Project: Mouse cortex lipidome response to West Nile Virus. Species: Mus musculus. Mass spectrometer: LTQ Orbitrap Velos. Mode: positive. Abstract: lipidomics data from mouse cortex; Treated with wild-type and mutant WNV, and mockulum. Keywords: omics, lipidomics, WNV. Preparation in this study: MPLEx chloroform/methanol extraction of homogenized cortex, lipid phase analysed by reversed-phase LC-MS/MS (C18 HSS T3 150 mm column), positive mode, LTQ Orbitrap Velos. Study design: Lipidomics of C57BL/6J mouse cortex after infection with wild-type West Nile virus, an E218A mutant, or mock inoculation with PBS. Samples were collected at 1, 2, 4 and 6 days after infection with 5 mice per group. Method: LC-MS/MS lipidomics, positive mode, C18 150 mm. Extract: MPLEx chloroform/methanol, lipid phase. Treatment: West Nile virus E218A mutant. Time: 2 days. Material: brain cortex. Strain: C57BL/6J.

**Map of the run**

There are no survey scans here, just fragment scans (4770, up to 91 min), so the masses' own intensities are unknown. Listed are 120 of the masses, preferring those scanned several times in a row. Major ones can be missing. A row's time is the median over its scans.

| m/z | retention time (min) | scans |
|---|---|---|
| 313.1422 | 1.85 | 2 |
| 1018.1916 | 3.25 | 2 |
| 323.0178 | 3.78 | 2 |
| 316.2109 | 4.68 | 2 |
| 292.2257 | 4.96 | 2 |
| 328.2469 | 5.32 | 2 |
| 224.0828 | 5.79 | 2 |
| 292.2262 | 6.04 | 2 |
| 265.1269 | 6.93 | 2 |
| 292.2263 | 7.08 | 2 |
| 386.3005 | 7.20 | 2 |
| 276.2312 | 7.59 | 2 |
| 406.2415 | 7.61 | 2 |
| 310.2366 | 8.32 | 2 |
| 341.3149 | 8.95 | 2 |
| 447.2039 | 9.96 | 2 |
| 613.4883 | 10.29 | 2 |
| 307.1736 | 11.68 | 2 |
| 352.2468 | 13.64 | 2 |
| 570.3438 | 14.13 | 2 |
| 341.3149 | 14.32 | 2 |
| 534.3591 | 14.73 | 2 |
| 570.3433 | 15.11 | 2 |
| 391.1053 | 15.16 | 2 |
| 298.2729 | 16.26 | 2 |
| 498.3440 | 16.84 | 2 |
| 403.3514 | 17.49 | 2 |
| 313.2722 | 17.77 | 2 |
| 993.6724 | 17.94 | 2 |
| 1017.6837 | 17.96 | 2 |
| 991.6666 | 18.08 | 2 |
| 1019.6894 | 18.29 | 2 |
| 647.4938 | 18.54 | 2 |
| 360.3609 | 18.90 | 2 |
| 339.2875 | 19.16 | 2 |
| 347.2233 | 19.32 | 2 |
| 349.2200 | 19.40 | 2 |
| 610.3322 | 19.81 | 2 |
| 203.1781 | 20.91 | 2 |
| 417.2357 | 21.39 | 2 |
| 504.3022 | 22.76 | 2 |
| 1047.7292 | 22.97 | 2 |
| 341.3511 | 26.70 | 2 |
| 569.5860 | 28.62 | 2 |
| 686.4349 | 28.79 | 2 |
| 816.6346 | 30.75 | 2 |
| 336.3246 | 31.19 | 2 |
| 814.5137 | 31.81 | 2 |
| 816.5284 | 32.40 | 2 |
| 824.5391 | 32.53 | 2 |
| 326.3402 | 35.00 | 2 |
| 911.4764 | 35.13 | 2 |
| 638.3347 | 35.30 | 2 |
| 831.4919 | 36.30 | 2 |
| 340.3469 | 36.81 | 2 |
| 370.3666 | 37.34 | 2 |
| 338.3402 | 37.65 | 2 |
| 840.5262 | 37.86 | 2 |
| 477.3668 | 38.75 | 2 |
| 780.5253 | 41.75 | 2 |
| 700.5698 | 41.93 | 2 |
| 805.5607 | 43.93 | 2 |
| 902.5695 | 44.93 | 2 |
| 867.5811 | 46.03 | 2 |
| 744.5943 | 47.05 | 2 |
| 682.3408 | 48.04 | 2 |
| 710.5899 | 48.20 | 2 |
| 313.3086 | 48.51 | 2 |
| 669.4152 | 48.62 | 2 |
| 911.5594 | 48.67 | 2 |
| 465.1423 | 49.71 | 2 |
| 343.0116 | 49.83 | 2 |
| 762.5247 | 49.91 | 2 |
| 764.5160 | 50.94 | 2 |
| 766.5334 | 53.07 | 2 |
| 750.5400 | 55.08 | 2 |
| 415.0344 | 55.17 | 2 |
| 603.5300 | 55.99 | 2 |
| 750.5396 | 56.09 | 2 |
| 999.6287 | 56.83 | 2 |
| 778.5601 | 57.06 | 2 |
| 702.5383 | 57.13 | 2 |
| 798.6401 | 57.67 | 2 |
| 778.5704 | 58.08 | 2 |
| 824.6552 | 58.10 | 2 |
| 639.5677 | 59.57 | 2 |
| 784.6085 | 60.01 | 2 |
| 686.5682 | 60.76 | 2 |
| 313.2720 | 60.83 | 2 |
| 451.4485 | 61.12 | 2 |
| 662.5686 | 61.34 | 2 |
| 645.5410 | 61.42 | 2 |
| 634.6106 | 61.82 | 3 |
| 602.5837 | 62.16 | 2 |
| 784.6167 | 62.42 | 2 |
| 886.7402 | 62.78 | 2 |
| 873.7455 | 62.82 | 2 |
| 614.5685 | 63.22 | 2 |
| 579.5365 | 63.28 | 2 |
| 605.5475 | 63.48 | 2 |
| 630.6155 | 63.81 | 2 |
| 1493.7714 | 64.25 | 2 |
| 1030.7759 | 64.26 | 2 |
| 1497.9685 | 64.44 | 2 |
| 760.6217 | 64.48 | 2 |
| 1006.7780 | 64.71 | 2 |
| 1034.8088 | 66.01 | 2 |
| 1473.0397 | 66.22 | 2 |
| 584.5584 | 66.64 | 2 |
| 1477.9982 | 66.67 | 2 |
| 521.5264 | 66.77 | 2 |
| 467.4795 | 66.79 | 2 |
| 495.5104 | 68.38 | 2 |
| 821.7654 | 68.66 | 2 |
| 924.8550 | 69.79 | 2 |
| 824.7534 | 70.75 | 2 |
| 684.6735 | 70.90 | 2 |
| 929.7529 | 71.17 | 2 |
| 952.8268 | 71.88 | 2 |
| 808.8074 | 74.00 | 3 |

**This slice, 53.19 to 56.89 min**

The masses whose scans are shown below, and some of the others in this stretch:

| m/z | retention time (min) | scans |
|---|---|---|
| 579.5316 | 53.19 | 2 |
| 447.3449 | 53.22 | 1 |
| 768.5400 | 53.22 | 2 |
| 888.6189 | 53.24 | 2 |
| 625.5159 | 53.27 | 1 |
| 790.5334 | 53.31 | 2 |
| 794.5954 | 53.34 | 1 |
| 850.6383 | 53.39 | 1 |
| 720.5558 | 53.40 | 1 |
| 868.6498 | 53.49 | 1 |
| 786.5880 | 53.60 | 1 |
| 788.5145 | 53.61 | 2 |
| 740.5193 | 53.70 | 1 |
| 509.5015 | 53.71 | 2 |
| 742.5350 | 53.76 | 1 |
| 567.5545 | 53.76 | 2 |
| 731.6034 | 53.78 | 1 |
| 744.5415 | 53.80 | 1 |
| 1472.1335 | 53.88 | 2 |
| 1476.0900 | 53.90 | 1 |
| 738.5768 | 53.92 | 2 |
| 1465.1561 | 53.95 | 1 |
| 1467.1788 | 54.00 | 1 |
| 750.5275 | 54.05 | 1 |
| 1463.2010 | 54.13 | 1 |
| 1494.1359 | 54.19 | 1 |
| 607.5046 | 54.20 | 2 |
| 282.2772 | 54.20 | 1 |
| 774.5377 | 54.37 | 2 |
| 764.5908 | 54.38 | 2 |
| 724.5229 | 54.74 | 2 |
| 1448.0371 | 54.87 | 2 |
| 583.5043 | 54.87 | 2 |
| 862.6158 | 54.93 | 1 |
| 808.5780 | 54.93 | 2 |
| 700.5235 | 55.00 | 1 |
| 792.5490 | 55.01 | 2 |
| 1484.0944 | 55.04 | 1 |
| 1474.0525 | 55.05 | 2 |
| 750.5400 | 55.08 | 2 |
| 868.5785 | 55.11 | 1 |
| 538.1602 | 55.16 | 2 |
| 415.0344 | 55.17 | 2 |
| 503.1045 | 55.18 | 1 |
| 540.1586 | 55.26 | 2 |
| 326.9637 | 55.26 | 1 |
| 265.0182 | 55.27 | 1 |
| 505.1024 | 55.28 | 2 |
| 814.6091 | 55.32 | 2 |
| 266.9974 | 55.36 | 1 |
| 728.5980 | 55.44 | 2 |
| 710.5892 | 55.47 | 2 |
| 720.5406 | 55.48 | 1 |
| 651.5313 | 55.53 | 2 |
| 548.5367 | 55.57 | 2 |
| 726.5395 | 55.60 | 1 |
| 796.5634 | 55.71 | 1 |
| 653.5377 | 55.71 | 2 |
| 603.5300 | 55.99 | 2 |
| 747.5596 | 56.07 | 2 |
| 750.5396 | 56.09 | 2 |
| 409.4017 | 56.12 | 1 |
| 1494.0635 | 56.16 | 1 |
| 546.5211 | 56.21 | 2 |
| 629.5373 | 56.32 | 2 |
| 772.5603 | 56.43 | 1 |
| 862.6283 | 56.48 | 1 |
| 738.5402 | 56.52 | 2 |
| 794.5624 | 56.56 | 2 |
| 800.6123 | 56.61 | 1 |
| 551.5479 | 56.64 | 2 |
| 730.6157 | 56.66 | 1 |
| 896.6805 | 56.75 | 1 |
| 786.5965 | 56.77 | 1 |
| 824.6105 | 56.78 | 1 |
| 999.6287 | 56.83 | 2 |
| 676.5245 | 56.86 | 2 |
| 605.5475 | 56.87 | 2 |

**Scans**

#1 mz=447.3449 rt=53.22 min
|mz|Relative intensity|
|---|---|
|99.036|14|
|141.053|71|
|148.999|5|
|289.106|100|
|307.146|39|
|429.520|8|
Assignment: Ion formula probably C28H47O4+. This scan alone may not settle the call. Much of the strong signal is not assigned to this ion.

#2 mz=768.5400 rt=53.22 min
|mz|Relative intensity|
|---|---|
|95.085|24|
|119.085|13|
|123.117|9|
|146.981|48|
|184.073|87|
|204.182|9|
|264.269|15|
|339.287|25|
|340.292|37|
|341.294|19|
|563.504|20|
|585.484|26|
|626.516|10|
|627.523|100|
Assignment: Neutral losses: C2H8NO4P to 627.523. Fragments with one fitting formula: 123.117 C9H15+, 119.085 C9H11+, 95.085 C7H11+. Formula: undetermined. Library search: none.

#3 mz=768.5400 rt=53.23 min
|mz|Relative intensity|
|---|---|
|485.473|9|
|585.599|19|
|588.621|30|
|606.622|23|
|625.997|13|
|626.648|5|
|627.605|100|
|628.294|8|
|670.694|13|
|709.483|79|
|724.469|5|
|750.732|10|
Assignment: Ion formula probably C43H77NO8P+. What was isolated is the M+2 isotope of that ion.

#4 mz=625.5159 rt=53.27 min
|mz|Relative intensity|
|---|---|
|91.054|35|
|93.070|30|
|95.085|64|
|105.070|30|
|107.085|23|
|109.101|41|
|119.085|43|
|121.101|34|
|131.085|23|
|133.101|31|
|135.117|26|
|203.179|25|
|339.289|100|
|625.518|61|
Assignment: Ion C41H69O4+, likely [M+H-H2O]+ of C41H70O5; structure open. (p = 0.98).
Annotated peaks:
- 91.054 C7H7+
- 93.070 C7H9+
- 95.085 C7H11+
- 105.070 C8H9+
- 107.085 C8H11+
- 109.101 C8H13+
- 119.085 C9H11+
- 121.101 C9H13+
- 131.085 C10H11+
- 133.101 C10H13+
- 135.117 C10H15+
- 203.179 C15H23+
- 339.289 C21H39O3+
- 625.518 C41H69O4+ precursor

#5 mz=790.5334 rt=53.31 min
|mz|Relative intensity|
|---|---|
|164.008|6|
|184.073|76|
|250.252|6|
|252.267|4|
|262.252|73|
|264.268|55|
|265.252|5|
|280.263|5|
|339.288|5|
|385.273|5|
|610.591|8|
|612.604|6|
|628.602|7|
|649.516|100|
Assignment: The ion is C45H77NO8P+. (p = 0.99). Likely class: Glycerophospholipids.
Annotated peaks:
- 184.073 C5H15NO4P+
- 250.252 C17H32N+
- 252.267 C17H34N+
- 262.252 C18H32N+
- 264.268 C18H34N+
- 265.252 C18H33O+
- 280.263 C18H34NO+
- 339.288 C21H39O3+
- 385.273 C25H37O3+
- 610.591 C42H76NO+ loss of C3HO7P

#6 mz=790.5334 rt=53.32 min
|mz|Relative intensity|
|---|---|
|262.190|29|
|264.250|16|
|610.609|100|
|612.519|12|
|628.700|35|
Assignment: The ion is C45H77NO8P+. This scan alone may not settle the call. Much of the strong signal is not assigned to this ion.

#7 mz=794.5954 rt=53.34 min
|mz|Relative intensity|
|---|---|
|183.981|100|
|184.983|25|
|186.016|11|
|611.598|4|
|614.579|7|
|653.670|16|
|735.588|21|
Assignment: Ion formula probably C46H83NO7P+. What was isolated is the M+2 isotope of that ion.

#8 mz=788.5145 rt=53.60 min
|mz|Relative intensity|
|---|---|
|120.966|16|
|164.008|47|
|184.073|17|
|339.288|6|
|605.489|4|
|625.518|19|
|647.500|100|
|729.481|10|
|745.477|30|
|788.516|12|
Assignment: Ion formula probably C43H76NNaO8P+. (p = 0.84).
Annotated peaks:
- 164.008 C2H8NNaO4P+
- 339.288 C21H39O3+
- 745.477 C41H71NaO8P+ loss of C2H5N
- 788.516 C43H76NNaO8P+ precursor

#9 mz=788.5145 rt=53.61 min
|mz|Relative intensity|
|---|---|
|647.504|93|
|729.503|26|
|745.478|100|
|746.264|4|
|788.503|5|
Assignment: Ion C43H76NNaO8P+, likely [M+Na]+ of C43H76NO8P; structure open. This scan alone may not settle the call. (p = 0.78).
Annotated peaks:
- 647.504 C39H70NO4P+•
- 729.503 C41H73NNaO6P+•
- 745.478 C41H71NaO8P+ loss of C2H5N

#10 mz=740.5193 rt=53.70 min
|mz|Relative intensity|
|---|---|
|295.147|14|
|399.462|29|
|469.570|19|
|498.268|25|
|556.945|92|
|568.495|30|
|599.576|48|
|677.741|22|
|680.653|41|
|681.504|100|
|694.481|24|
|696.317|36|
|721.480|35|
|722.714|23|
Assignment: Ion formula probably C41H75NO8P+. This scan alone may not settle the call.

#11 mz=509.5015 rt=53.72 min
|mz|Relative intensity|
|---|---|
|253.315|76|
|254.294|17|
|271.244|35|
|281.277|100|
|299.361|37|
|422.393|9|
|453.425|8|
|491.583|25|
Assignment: The ion is C32H65N2O2+. This scan alone may not settle the call. Much of the strong signal is not assigned to this ion.

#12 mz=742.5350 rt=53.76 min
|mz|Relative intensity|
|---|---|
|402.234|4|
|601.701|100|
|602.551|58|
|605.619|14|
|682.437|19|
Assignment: Ion formula probably C41H77NO8P+. This scan alone may not settle the call. Much of the strong signal is not assigned to this ion.

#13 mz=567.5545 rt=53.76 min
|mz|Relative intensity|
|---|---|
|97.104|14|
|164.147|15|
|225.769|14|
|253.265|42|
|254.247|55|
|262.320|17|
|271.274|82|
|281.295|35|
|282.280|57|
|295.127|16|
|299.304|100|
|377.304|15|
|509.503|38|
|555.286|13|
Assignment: Ranked ion formulas (unconfirmed): C34H71N4O2+ 0.34. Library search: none.

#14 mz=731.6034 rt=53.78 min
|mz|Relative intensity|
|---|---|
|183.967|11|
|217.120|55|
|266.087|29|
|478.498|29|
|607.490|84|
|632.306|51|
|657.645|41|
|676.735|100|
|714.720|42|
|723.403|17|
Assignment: Ion formula probably C41H84N2O6P+. This scan alone may not settle the call.

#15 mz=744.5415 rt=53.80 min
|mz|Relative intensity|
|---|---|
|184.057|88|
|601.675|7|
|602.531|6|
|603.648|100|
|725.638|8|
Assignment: Ion formula probably C41H77NO8P+. What was isolated is the M+2 isotope of that ion.

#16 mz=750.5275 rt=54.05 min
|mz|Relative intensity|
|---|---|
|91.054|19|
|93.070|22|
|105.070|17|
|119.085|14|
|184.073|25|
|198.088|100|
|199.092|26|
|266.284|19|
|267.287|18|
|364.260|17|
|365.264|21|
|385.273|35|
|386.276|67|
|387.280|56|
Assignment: Fragments with one fitting formula: 119.085 C9H11+, 105.070 C8H9+, 93.070 C7H9+, 91.054 C7H7+. Commonly read as 91.054 (benzyl or tropylium), though other structures fit. Formula: undetermined. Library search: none.

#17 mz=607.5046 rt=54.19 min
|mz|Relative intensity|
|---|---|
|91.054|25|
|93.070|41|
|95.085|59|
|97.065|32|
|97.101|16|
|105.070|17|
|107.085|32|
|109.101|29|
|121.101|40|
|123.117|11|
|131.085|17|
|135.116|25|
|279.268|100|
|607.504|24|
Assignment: Ion formula probably C41H67O3+.
Annotated peaks:
- 91.054 C7H7+
- 93.070 C7H9+
- 95.085 C7H11+
- 97.065 C6H9O+
- 97.101 C7H13+
- 105.070 C8H9+
- 107.085 C8H11+
- 109.101 C8H13+
- 121.101 C9H13+
- 123.117 C9H15+
- 131.085 C10H11+
- 135.116 C10H15+
- 279.268 C19H35O+
- 607.504 C41H67O3+ precursor

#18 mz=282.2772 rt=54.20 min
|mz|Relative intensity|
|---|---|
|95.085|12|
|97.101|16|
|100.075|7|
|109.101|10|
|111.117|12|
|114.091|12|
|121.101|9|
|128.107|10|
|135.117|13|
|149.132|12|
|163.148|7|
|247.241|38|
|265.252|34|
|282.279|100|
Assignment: A weak lead: FA 18:1 amide, C18H35NO, [M+H]+. (p = 0.50).
Annotated peaks:
- 95.085 C7H11+ loss of C11H25NO
- 97.101 C7H13+ loss of C11H23NO
- 100.075 C5H10NO+ loss of C13H26
- 109.101 C8H13+ loss of C10H23NO
- 111.117 C8H15+ loss of C10H21NO
- 114.091 C6H12NO+ loss of C12H24
- 121.101 C9H13+
- 128.107 C7H14NO+ loss of C11H22
- 135.117 C10H15+
- 149.132 C11H17+
- 247.241 C18H31+ loss of H2O + NH3
- 265.252 C18H33O+ loss of NH3
- 282.279 C18H36NO+ precursor

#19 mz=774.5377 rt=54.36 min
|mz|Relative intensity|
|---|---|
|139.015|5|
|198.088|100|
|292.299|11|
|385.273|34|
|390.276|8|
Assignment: The ion is C45H77NO7P+. (p = 0.91).
Annotated peaks:
- 139.015 C3H8O4P+
- 198.088 C6H17NO4P+
- 292.299 C20H38N+
- 385.273 C25H37O3+
- 390.276 C20H41NO4P+

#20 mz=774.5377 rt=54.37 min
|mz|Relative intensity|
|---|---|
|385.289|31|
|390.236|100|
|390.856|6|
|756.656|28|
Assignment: Ion formula probably C45H77NO7P+. This scan alone may not settle the call.

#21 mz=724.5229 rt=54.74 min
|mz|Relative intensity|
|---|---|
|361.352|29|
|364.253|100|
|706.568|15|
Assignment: Ion formula probably C41H75NO7P+. (p = 0.88)

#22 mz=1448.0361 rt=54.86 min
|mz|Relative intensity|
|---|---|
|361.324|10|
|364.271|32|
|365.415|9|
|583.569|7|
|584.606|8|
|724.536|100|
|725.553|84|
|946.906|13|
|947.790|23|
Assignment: Ion formula probably C82H149N2O14P2+. This ion alone may not settle the call. Much of the strong signal is not assigned to this ion.

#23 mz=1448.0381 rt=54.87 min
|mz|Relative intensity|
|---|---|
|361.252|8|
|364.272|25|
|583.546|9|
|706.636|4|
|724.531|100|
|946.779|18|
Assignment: Ion formula probably C82H149N2O14P2+. This ion alone may not settle the call. Much of the strong signal is not assigned to this ion.

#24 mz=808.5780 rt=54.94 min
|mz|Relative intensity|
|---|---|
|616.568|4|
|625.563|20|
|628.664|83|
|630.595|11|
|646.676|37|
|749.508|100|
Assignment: A weak lead: PC 36:2, C44H84NO8P, [M+Na]+. (p = 0.59).
Annotated peaks:
- 625.563 C37H79NaO3P+ loss of C7H5NO5
- 749.508 C41H75NaO8P+ loss of C3H9N

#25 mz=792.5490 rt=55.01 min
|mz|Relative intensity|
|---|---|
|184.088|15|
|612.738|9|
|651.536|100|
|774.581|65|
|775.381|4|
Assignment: phosphatidylethanolamine; PE 40:6; C45H78NO8P; [M+H]+.
Annotated peaks:
- 651.536 C43H71O4+ loss of C2H8NO4P

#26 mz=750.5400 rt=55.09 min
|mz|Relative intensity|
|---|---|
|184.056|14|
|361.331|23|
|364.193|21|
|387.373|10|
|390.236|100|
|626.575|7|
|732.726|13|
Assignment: Ion formula probably C43H77NO7P+. This scan alone may not settle the call.

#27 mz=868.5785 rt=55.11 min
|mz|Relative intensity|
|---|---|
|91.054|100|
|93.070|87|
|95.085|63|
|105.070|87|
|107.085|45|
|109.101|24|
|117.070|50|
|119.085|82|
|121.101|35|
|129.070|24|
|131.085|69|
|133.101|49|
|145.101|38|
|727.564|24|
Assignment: The ion is C51H83NO8P+. (p = 0.97).
Annotated peaks:
- 91.054 C7H7+
- 93.070 C7H9+
- 95.085 C7H11+
- 105.070 C8H9+
- 107.085 C8H11+
- 109.101 C8H13+
- 117.070 C9H9+
- 119.085 C9H11+
- 121.101 C9H13+
- 129.070 C10H9+
- 131.085 C10H11+
- 133.101 C10H13+
- 145.101 C11H13+
- 727.564 C49H75O4+ loss of C2H8NO4P

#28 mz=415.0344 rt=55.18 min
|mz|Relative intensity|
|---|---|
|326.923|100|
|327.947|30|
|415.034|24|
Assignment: Reads as inorganic or metal-containing ion. (p = 0.65)

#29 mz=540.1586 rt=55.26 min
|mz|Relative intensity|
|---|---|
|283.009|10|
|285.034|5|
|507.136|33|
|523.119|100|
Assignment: Ranked ion formulas (unconfirmed): C22H32NNaO11P+ 0.12. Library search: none.

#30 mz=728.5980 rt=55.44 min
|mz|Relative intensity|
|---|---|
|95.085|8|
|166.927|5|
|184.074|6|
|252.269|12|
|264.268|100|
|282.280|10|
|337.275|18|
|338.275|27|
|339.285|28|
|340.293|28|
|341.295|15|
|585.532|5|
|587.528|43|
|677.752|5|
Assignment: Level 3: HexCer 18:1;O2/18:0 | C42H81NO8 | [M+H]+.
Annotated peaks:
- 95.085 C7H11+
- 252.269 C17H34N+
- 264.268 C18H34N+
- 282.280 C18H36NO+
- 337.275 C24H35N+•

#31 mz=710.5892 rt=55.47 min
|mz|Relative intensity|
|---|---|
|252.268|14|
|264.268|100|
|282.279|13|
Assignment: The ion is C42H80NO7+. (p = 1.00). Likely class: Sphingolipids.
Annotated peaks:
- 252.268 C17H34N+
- 264.268 C18H34N+
- 282.279 C18H36NO+

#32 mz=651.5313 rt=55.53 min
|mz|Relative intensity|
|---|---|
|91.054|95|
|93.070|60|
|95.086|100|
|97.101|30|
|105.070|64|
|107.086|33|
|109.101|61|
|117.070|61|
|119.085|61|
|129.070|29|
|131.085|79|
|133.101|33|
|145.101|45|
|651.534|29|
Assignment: Ion C43H71O4+, likely [M+H-H2O]+ of C43H72O5; structure open. (p = 0.95).
Annotated peaks:
- 91.054 C7H7+
- 93.070 C7H9+
- 95.086 C7H11+
- 97.101 C7H13+
- 105.070 C8H9+
- 107.086 C8H11+
- 109.101 C8H13+
- 117.070 C9H9+
- 119.085 C9H11+
- 129.070 C10H9+
- 131.085 C10H11+
- 133.101 C10H13+
- 145.101 C11H13+
- 651.534 C43H71O4+ precursor

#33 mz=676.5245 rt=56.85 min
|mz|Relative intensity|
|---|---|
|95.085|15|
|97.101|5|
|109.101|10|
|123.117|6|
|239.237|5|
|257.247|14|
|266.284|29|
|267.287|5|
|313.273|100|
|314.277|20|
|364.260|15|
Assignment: Ion C37H75NO7P+, likely [M+H]+ of C37H74NO7P; structure open. (p = 0.95).
Annotated peaks:
- 95.085 C7H11+
- 97.101 C7H13+
- 109.101 C8H13+
- 123.117 C9H15+
- 239.237 C16H31O+
- 257.247 C16H33O2+
- 266.284 C18H36N+
- 313.273 C19H37O3+
- 364.260 C18H39NO4P+

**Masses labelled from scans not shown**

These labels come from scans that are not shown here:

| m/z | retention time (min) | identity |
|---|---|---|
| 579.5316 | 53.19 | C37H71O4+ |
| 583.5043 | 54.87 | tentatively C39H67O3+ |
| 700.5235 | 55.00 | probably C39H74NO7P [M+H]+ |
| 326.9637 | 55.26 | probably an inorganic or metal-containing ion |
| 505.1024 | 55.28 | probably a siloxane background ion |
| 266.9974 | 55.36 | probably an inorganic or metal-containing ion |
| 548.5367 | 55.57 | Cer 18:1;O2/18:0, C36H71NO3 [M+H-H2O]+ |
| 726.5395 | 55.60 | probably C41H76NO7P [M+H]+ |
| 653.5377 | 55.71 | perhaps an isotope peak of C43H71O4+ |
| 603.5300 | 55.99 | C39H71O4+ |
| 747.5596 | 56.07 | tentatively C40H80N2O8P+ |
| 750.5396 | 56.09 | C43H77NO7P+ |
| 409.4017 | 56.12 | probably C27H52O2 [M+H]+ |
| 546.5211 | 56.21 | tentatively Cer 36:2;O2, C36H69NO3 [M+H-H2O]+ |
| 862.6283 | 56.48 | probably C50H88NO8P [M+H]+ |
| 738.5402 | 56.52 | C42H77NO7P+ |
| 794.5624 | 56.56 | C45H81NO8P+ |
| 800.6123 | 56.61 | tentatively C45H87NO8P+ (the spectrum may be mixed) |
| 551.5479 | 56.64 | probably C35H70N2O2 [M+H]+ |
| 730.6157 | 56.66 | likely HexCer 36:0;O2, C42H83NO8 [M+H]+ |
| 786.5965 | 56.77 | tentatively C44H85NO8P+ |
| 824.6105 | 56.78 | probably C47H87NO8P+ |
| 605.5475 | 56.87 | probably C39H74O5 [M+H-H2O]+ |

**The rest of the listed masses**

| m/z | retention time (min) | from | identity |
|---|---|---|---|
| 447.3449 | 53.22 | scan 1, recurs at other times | tentatively C28H47O4+ (the spectrum may be mixed) (perhaps background, or a peak's tail) |
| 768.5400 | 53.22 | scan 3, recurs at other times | perhaps an isotope peak of C43H77NO8P+ (perhaps background, or a peak's tail) |
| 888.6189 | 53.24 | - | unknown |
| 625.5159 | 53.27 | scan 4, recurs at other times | probably C41H70O5 [M+H-H2O]+ (perhaps background, or a peak's tail) |
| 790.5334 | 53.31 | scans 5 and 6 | C45H77NO8P+ |
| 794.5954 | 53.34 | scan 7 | perhaps an isotope peak of C46H83NO7P+ |
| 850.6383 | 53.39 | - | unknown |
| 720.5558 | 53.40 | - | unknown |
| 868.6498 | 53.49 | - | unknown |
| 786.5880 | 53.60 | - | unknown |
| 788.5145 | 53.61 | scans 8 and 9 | probably C43H76NO8P [M+Na]+ |
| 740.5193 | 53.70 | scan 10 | tentatively C41H75NO8P+ |
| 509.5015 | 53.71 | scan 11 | probably C32H65N2O2+ (the spectrum may be mixed) |
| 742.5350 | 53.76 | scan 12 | tentatively C41H77NO8P+ (the spectrum may be mixed) |
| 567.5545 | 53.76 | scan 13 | unknown |
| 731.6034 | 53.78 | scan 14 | tentatively C41H84N2O6P+ |
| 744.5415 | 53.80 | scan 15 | perhaps an isotope peak of C41H77NO8P+ |
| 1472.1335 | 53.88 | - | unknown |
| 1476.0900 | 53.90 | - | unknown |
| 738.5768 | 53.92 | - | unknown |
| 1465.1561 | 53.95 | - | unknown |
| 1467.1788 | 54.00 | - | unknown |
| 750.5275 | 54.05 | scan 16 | unknown |
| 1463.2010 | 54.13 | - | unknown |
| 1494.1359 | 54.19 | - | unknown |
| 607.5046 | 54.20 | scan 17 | tentatively C41H67O3+ |
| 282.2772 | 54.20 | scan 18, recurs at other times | tentatively FA 18:1 amide, C18H35NO [M+H]+, usually a lab contaminant (perhaps background, or a peak's tail) |
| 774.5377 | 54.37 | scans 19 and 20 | C45H77NO7P+ |
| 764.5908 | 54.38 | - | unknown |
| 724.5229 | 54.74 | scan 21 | tentatively C41H75NO7P+ |
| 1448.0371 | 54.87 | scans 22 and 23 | tentatively C82H149N2O14P2+ (the spectrum may be mixed) |
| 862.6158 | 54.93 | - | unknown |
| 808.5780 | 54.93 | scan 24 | tentatively PC 36:2, C44H84NO8P [M+Na]+ |
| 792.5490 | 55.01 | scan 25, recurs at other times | PE 40:6, C45H78NO8P [M+H]+ (perhaps background, or a peak's tail) |
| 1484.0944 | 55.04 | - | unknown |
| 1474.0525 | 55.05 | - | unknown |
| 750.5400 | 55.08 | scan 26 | tentatively C43H77NO7P+ |
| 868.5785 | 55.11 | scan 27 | C51H83NO8P+ |
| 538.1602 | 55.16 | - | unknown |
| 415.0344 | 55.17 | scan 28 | probably an inorganic or metal-containing ion |
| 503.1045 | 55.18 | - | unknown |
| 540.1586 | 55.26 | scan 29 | unknown |
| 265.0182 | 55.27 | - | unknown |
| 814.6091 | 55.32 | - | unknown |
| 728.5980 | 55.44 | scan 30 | HexCer 18:1;O2/18:0, C42H81NO8 [M+H]+ |
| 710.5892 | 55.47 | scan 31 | C42H80NO7+ |
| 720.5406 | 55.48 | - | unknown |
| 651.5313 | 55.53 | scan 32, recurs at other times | probably C43H72O5 [M+H-H2O]+ (perhaps background, or a peak's tail) |
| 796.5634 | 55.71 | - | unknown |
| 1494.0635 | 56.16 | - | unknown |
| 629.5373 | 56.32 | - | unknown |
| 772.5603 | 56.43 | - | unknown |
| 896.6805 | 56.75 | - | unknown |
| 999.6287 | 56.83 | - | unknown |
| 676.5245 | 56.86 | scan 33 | probably C37H74NO7P [M+H]+ |